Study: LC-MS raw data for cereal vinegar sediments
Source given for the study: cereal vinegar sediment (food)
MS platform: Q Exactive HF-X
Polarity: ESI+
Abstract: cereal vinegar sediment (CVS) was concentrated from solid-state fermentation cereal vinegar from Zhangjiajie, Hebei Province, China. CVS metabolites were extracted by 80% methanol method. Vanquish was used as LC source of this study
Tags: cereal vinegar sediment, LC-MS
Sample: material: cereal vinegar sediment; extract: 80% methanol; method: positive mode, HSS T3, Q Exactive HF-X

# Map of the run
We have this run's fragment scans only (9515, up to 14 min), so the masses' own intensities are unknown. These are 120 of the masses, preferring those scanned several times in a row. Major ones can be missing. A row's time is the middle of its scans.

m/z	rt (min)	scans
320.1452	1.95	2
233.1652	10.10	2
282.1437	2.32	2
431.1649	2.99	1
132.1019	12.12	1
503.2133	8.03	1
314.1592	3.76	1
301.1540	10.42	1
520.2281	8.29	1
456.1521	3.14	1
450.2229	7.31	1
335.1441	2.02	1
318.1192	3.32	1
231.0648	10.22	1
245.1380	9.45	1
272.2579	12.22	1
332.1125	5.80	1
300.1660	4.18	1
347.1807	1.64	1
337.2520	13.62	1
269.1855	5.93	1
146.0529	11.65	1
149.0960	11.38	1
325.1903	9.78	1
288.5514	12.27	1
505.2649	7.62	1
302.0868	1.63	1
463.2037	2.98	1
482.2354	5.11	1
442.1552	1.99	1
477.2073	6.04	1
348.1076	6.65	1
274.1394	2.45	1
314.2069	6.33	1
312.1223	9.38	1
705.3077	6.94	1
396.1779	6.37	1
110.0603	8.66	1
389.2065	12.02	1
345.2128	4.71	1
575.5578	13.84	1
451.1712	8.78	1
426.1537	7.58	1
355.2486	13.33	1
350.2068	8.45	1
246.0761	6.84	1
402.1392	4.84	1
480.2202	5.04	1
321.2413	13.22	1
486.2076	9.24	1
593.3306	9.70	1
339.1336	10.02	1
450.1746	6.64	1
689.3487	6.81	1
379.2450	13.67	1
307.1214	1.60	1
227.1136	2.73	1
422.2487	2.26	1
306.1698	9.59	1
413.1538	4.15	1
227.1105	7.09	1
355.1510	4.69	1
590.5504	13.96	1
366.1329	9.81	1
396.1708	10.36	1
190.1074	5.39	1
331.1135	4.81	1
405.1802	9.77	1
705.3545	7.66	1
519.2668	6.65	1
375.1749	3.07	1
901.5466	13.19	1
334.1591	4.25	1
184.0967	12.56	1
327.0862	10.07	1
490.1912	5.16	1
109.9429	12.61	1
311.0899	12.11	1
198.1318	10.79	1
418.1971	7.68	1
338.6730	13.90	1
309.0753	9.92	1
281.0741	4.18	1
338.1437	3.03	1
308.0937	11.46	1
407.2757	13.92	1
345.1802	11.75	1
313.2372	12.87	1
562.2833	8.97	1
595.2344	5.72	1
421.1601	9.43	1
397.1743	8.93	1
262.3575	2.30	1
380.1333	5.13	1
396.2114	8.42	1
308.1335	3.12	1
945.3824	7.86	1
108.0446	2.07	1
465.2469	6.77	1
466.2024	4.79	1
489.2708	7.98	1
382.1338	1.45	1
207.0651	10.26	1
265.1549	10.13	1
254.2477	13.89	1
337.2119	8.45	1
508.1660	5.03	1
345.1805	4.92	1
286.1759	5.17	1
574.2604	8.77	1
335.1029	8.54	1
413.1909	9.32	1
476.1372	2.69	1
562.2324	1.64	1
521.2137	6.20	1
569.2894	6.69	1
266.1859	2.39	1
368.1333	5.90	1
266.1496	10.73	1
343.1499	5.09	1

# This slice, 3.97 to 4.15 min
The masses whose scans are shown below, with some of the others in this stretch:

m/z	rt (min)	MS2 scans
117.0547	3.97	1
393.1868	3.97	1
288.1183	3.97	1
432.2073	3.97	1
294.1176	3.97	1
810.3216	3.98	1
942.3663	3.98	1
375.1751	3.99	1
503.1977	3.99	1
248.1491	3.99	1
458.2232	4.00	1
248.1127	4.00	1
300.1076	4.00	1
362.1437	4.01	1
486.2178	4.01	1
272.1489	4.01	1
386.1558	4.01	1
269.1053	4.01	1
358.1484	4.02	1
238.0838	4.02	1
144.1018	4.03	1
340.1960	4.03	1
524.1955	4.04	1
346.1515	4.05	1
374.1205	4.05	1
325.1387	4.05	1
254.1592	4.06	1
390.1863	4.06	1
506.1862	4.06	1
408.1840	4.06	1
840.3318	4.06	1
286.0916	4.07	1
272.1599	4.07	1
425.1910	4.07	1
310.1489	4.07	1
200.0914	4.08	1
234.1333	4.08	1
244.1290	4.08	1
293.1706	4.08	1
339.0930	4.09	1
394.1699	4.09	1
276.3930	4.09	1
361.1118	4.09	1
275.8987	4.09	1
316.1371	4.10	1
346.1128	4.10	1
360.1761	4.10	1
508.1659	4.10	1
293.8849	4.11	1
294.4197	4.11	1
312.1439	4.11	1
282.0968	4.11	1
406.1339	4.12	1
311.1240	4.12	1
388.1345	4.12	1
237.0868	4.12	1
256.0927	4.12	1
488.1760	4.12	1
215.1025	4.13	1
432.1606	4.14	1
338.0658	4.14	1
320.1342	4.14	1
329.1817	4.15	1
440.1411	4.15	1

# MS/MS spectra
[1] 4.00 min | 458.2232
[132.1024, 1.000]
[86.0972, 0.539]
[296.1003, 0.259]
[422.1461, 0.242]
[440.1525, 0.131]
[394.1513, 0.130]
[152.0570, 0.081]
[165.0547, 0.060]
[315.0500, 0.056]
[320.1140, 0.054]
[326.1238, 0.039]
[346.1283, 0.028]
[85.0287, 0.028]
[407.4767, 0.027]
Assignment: By mass alone: 132.1024 C6H14NO2+, 86.0972 C5H12N+. Formula: undetermined. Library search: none.

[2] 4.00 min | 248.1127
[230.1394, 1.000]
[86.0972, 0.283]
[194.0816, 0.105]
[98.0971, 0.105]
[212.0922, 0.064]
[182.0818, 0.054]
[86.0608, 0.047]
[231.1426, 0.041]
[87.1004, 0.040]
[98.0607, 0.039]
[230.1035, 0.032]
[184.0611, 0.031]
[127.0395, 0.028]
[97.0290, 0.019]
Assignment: C10H18NO6+; most likely C10H17NO6 as [M+H]+. No structure assigned. Much of the strong signal is not assigned to this ion.

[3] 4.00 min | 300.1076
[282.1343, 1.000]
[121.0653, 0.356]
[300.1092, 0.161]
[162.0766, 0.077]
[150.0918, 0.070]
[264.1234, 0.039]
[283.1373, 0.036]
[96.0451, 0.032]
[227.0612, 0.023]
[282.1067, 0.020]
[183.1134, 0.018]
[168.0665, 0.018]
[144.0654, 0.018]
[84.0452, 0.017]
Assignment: Best ion formula, uncertain: C13H18NO7+. Another ion of the same compound would help confirm this. Much of the strong signal is not assigned to this ion.

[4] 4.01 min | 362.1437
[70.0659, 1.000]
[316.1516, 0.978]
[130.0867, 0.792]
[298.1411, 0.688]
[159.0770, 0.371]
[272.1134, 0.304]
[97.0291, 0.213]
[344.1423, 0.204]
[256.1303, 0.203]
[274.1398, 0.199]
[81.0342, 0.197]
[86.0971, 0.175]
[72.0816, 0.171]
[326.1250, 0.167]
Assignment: Precursor loses 2 H2O to 326.1250. By mass alone: 159.0770 C6H11N2O3+, 130.0867 C6H12NO2+, 97.0291 C5H5O2+, 86.0971 C5H12N+, 81.0342 C5H5O+, 72.0816 C4H10N+, 70.0659 C4H8N+. Formula: undetermined. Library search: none.

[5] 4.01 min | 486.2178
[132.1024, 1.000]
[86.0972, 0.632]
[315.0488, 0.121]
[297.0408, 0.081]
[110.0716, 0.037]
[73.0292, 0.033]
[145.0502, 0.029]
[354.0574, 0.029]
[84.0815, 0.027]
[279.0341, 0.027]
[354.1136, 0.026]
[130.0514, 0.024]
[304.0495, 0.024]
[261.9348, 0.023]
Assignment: By mass alone: 132.1024 C6H14NO2+, 86.0972 C5H12N+. Formula: undetermined. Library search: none.

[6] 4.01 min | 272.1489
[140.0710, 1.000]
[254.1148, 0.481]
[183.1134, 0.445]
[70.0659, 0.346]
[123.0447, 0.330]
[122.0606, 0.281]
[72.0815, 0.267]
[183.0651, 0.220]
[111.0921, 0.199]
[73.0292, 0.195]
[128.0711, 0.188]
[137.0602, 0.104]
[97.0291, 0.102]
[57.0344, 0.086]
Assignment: Best ion formula, uncertain: C13H22NO5+.
Peak formulas, by exact mass:
- 183.0651 = C9H11O4+ (C4H11NO lost)
- 140.0710 = C7H10NO2+ (C6H12O3 lost)
- 137.0602 = C8H9O2+ (C5H13NO3 lost)
- 128.0711 = C6H10NO2+ (C7H12O3 lost)
- 123.0447 = C7H7O2+ (C6H15NO3 lost)
- 122.0606 = C7H8NO+ (C6H14O4 lost)
- 97.0291 = C5H5O2+ (C8H17NO3 lost)
- 73.0292 = C3H5O2+ (C10H17NO3 lost)
- 72.0815 = C4H10N+
- 70.0659 = C4H8N+
- 57.0344 = C3H5O+

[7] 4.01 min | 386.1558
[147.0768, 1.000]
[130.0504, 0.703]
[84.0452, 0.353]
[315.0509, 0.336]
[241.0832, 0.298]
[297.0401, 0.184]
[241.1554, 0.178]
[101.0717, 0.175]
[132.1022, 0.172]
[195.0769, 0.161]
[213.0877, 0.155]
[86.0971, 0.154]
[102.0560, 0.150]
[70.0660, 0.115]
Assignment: Best ion formula, uncertain: C16H24N3O8+.
Peak formulas, by exact mass:
- 241.1554 = C12H21N2O3+ (C4H3NO5 lost)
- 241.0832 = C10H13N2O5+ (C6H11NO3 lost)
- 213.0877 = C9H13N2O4+ (C7H11NO4 lost)
- 195.0769 = C9H11N2O3+ (C7H13NO5 lost)
- 147.0768 = C5H11N2O3+
- 132.1022 = C6H14NO2+
- 130.0504 = C5H8NO3+
- 102.0560 = C4H8NO2+
- 101.0717 = C4H9N2O+
- 86.0971 = C5H12N+
- 84.0452 = C4H6NO+
- 70.0660 = C4H8N+

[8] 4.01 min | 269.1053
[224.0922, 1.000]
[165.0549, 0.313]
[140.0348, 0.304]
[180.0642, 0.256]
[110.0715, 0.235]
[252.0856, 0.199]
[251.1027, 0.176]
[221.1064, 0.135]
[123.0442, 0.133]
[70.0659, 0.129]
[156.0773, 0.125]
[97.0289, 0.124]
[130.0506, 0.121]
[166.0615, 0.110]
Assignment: By mass alone: 156.0773 C6H10N3O2+, 110.0715 C5H8N3+, 97.0289 C5H5O2+, 70.0659 C4H8N+. Formula: undetermined. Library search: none.

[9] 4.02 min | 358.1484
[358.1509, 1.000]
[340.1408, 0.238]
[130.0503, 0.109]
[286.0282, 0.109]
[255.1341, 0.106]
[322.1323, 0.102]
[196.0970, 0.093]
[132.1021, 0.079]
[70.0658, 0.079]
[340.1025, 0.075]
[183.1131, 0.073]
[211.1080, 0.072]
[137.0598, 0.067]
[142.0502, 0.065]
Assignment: Best ion formula, uncertain: C16H24NO8+.
Peak formulas, by exact mass:
- 358.1509 = C16H24NO8+ precursor
- 340.1408 = C16H22NO7+ (H2O lost)
- 196.0970 = C10H14NO3+ (C6H10O5 lost)
- 142.0502 = C6H8NO3+
- 137.0598 = C8H9O2+
- 132.1021 = C6H14NO2+
- 130.0503 = C5H8NO3+
- 70.0658 = C4H8N+

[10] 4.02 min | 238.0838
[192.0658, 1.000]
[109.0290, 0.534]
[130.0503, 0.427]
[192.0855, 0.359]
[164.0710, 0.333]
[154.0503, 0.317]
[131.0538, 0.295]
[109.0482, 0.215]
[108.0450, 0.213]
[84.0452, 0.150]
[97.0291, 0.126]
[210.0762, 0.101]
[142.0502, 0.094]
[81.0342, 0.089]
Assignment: By mass alone: 154.0503 C7H8NO3+, 142.0502 C6H8NO3+, 130.0503 C5H8NO3+, 109.0290 C6H5O2+, 108.0450 C6H6NO+, 97.0291 C5H5O2+, 84.0452 C4H6NO+, 81.0342 C5H5O+. Formula: undetermined. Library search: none.

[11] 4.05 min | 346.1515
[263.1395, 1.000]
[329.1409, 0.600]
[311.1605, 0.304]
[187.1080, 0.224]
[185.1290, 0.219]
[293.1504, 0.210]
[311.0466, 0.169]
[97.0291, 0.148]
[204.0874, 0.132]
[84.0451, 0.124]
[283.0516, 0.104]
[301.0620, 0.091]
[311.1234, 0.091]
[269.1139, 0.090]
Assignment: By mass alone: 97.0291 C5H5O2+, 84.0451 C4H6NO+. Formula: undetermined. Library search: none.

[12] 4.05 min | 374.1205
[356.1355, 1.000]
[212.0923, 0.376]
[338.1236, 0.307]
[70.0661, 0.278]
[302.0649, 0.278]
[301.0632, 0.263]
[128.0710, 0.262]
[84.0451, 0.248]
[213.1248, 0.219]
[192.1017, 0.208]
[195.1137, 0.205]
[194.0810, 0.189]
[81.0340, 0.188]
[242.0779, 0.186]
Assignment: By mass alone: 128.0710 C6H10NO2+, 84.0451 C4H6NO+, 81.0340 C5H5O+. Formula: undetermined. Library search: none.

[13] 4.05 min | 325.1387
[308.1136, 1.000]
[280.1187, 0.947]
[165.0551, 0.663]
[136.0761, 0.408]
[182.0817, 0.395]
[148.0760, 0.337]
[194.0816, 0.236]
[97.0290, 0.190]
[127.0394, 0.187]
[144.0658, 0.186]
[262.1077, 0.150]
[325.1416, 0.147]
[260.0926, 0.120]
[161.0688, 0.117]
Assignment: Composition C15H21N2O6+; not identified further.
Peak formulas, by exact mass:
- 325.1416 = C15H21N2O6+ precursor
- 308.1136 = C15H18NO6+ (NH3 lost)
- 280.1187 = C14H18NO5+ (CH3NO lost)
- 262.1077 = C14H16NO4+ (CH5NO2 lost)
- 260.0926 = C14H14NO4+
- 194.0816 = C10H12NO3+ (C5H9NO3 lost)
- 182.0817 = C9H12NO3+ (C6H9NO3 lost)
- 165.0551 = C9H9O3+ (C6H12N2O3 lost)
- 148.0760 = C9H10NO+ (C6H11NO5 lost)
- 144.0658 = C6H10NO3+ (C9H11NO3 lost)
- 136.0761 = C8H10NO+ (C7H11NO5 lost)
- 127.0394 = C6H7O3+ (C9H14N2O3 lost)
- 97.0290 = C5H5O2+

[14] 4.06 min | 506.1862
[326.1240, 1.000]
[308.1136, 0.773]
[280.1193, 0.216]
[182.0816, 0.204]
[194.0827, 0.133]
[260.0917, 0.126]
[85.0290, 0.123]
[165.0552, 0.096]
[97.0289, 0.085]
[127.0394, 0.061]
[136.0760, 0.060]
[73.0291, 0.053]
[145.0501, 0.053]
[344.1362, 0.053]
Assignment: Composition C21H32NO13+; not identified further.
Peak formulas, by exact mass:
- 344.1362 = C15H22NO8+ (C6H10O5 lost)
- 326.1240 = C15H20NO7+ (C6H12O6 lost)
- 308.1136 = C15H18NO6+ (C6H14O7 lost)
- 280.1193 = C14H18NO5+
- 194.0827 = C10H12NO3+
- 182.0816 = C9H12NO3+
- 165.0552 = C9H9O3+
- 145.0501 = C6H9O4+
- 136.0760 = C8H10NO+
- 127.0394 = C6H7O3+
- 97.0289 = C5H5O2+
- 85.0290 = C4H5O2+
- 73.0291 = C3H5O2+

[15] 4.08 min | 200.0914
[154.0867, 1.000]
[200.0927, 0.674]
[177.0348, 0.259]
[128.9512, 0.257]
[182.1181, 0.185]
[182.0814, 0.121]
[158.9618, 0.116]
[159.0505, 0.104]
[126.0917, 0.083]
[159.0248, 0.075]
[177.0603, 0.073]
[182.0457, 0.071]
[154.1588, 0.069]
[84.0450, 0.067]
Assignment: Composition C9H14NO4+; not identified further.
Peak formulas, by exact mass:
- 200.0927 = C9H14NO4+ precursor
- 182.0814 = C9H12NO3+ (H2O lost)
- 154.0867 = C8H12NO2+ (CH2O2 lost)
- 126.0917 = C7H12NO+ (C2H2O3 lost)
- 84.0450 = C4H6NO+ (C5H8O3 lost)

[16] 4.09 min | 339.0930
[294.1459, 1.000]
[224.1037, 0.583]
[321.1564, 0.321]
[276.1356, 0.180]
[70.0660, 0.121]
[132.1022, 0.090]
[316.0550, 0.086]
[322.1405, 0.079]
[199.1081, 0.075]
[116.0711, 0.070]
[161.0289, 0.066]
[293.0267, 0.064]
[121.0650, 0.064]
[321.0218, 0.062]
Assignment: By mass alone: 132.1022 C6H14NO2+, 121.0650 C8H9O+, 116.0711 C5H10NO2+, 70.0660 C4H8N+. Formula: undetermined. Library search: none.

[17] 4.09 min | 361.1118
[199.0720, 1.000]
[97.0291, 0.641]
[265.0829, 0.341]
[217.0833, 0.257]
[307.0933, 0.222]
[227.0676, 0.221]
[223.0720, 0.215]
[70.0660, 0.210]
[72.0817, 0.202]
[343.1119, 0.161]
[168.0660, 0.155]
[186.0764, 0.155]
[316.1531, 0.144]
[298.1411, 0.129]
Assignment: By mass alone: 168.0660 C8H10NO3+, 97.0291 C5H5O2+, 72.0817 C4H10N+, 70.0660 C4H8N+. Formula: undetermined. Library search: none.

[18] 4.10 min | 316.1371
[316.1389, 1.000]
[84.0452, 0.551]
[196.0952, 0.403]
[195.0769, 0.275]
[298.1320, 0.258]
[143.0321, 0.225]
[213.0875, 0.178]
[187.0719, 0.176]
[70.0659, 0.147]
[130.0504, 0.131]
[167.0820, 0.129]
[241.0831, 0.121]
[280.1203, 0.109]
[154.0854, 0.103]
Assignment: Precursor loses C6H10O5 to 154.0854. By mass alone: 167.0820 C8H11N2O2+, 130.0504 C5H8NO3+, 84.0452 C4H6NO+, 70.0659 C4H8N+. Formula: undetermined. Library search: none.

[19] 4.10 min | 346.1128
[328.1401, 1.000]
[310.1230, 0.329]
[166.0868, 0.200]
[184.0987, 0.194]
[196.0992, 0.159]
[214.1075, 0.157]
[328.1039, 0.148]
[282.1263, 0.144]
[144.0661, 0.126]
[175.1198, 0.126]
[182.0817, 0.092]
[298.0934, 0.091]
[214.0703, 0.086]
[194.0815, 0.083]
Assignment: Precursor loses H2O to 328.1039. By mass alone: 144.0661 C6H10NO3+. Formula: undetermined. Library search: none.

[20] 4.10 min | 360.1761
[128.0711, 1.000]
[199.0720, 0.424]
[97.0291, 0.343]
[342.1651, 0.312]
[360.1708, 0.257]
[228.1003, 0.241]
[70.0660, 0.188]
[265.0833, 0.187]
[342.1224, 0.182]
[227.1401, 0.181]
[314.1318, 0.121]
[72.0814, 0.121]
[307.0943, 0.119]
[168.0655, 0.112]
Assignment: By mass alone: 128.0711 C6H10NO2+, 97.0291 C5H5O2+, 72.0814 C4H10N+, 70.0660 C4H8N+. Formula: undetermined. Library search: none.

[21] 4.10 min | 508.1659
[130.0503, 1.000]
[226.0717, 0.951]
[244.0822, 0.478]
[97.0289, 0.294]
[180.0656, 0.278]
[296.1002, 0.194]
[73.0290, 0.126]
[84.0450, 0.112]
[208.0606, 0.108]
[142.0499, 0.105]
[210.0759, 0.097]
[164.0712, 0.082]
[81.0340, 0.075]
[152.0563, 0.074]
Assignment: Best ion formula, uncertain: C20H30NO14+.
Peak formulas, by exact mass:
- 244.0822 = C10H14NO6+
- 226.0717 = C10H12NO5+
- 208.0606 = C10H10NO4+
- 180.0656 = C9H10NO3+
- 164.0712 = C9H10NO2+
- 152.0563 = C4H10NO5+
- 142.0499 = C6H8NO3+
- 130.0503 = C5H8NO3+
- 97.0289 = C5H5O2+
- 84.0450 = C4H6NO+
- 81.0340 = C5H5O+
- 73.0290 = C3H5O2+

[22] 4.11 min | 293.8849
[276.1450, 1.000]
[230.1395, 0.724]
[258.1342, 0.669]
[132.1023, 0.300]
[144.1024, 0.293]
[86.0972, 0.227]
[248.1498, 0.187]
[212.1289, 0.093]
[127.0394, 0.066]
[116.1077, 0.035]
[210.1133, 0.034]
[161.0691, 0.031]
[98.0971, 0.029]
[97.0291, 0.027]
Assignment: By mass alone: 86.0972 C5H12N+. Formula: undetermined. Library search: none.

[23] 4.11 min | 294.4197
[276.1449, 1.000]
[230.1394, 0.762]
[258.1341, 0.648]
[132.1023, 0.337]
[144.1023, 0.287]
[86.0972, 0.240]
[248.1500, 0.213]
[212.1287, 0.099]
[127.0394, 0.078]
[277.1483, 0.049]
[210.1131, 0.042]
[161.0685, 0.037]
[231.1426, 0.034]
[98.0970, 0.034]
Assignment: By mass alone: 86.0972 C5H12N+. Formula: undetermined. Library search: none.

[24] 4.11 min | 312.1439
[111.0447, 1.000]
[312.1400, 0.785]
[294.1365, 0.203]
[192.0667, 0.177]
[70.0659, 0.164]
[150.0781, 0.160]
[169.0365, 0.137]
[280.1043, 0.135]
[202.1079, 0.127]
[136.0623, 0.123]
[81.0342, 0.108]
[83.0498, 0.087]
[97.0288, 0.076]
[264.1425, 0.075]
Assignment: Formula candidates: C15H22NO6+ 0.90. Top candidate: [M+H]+ of C15H21NO6. Under C15H22NO6+: fragment formulas: 202.1079 C9H16NO4+, 192.0667 C10H10NO3+, 111.0447 C6H7O2+, 97.0288 C5H5O2+, 83.0498 C5H7O+, 81.0342 C5H5O+, 70.0659 C4H8N+. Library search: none.

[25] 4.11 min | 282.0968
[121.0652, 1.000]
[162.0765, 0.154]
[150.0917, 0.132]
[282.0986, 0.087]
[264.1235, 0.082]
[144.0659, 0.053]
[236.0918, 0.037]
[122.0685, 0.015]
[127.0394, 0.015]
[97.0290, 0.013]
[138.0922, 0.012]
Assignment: Composition C13H16NO6+; not identified further.
Peak formulas, by exact mass:
- 282.0986 = C13H16NO6+ precursor
- 162.0765 = C6H12NO4+ (C7H4O2 lost)
- 150.0917 = C9H12NO+ (C4H4O5 lost)
- 144.0659 = C6H10NO3+ (C7H6O3 lost)
- 121.0652 = C8H9O+ (C5H7NO5 lost)

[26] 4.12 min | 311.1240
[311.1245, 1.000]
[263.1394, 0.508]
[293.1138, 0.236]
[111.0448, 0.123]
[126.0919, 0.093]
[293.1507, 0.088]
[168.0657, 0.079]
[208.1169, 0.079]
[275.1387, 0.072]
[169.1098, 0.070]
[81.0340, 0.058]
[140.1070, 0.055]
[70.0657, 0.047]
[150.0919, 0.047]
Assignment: The ion is best explained as C14H19N2O6+.
Peak formulas, by exact mass:
- 311.1245 = C14H19N2O6+ precursor
- 293.1138 = C14H17N2O5+ (H2O lost)
- 168.0657 = C8H10NO3+ (C6H9NO3 lost)
- 150.0919 = C9H12NO+ (C5H7NO5 lost)
- 140.1070 = C8H14NO+ (C6H5NO5 lost)
- 126.0919 = C7H12NO+ (C7H7NO5 lost)
- 111.0448 = C6H7O2+
- 81.0340 = C5H5O+
- 70.0657 = C4H8N+

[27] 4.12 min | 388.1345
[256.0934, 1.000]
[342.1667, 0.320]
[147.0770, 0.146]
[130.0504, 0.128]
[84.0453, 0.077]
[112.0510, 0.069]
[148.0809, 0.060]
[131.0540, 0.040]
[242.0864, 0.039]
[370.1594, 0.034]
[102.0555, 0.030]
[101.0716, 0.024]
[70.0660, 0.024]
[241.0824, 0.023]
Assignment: Precursor loses C5H8O4 to 256.0934. By mass alone: 147.0770 C5H11N2O3+, 130.0504 C5H8NO3+, 112.0510 C4H6N3O+, 84.0453 C4H6NO+. Formula: undetermined. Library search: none.

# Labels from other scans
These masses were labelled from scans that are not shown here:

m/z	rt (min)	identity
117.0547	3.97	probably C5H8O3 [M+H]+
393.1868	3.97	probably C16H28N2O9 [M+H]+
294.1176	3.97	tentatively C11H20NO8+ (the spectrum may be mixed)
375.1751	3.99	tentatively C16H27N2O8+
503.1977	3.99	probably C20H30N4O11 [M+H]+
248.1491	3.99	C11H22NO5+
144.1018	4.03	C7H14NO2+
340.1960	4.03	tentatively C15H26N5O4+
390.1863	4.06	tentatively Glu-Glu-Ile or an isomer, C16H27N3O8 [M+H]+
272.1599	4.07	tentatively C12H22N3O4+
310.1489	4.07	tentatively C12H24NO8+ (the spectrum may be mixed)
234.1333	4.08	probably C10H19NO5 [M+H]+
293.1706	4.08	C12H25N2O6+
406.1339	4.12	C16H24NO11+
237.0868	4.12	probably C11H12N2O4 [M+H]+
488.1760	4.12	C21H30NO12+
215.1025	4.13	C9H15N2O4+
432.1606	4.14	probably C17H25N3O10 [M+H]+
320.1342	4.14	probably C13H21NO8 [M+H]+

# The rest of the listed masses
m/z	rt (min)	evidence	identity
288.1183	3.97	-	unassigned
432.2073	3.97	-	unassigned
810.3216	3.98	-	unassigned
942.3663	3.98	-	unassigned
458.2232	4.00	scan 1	unassigned
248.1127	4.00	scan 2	probably C10H17NO6 [M+H]+ (the spectrum may be mixed)
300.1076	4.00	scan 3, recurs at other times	tentatively C13H18NO7+ (the spectrum may be mixed) (perhaps background, or a peak's tail)
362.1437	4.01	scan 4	unassigned
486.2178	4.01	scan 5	unassigned
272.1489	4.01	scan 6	tentatively C13H22NO5+
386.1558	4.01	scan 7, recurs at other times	tentatively C16H24N3O8+ (perhaps background, or a peak's tail)
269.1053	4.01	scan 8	unassigned
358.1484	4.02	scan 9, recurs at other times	tentatively C16H24NO8+ (perhaps background, or a peak's tail)
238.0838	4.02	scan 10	unassigned
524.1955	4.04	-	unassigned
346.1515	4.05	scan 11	unassigned
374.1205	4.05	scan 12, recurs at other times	unassigned (perhaps background, or a peak's tail)
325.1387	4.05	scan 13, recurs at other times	C15H21N2O6+ (perhaps background, or a peak's tail)
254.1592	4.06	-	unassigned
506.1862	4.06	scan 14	C21H32NO13+
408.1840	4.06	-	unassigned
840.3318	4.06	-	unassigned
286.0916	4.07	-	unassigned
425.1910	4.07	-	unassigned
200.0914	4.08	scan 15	C9H14NO4+
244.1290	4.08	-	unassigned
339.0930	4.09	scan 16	unassigned
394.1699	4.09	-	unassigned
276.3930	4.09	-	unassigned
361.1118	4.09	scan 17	unassigned
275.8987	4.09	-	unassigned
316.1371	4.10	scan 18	unassigned
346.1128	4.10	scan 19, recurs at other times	unassigned (perhaps background, or a peak's tail)
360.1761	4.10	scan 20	unassigned
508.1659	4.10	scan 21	tentatively C20H30NO14+
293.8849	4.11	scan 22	unassigned
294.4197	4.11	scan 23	unassigned
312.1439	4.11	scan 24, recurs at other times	unassigned (perhaps background, or a peak's tail)
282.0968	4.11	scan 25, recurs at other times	C13H16NO6+ (perhaps background, or a peak's tail)
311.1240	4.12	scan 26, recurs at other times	C14H19N2O6+ (perhaps background, or a peak's tail)
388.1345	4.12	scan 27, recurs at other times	unassigned (perhaps background, or a peak's tail)
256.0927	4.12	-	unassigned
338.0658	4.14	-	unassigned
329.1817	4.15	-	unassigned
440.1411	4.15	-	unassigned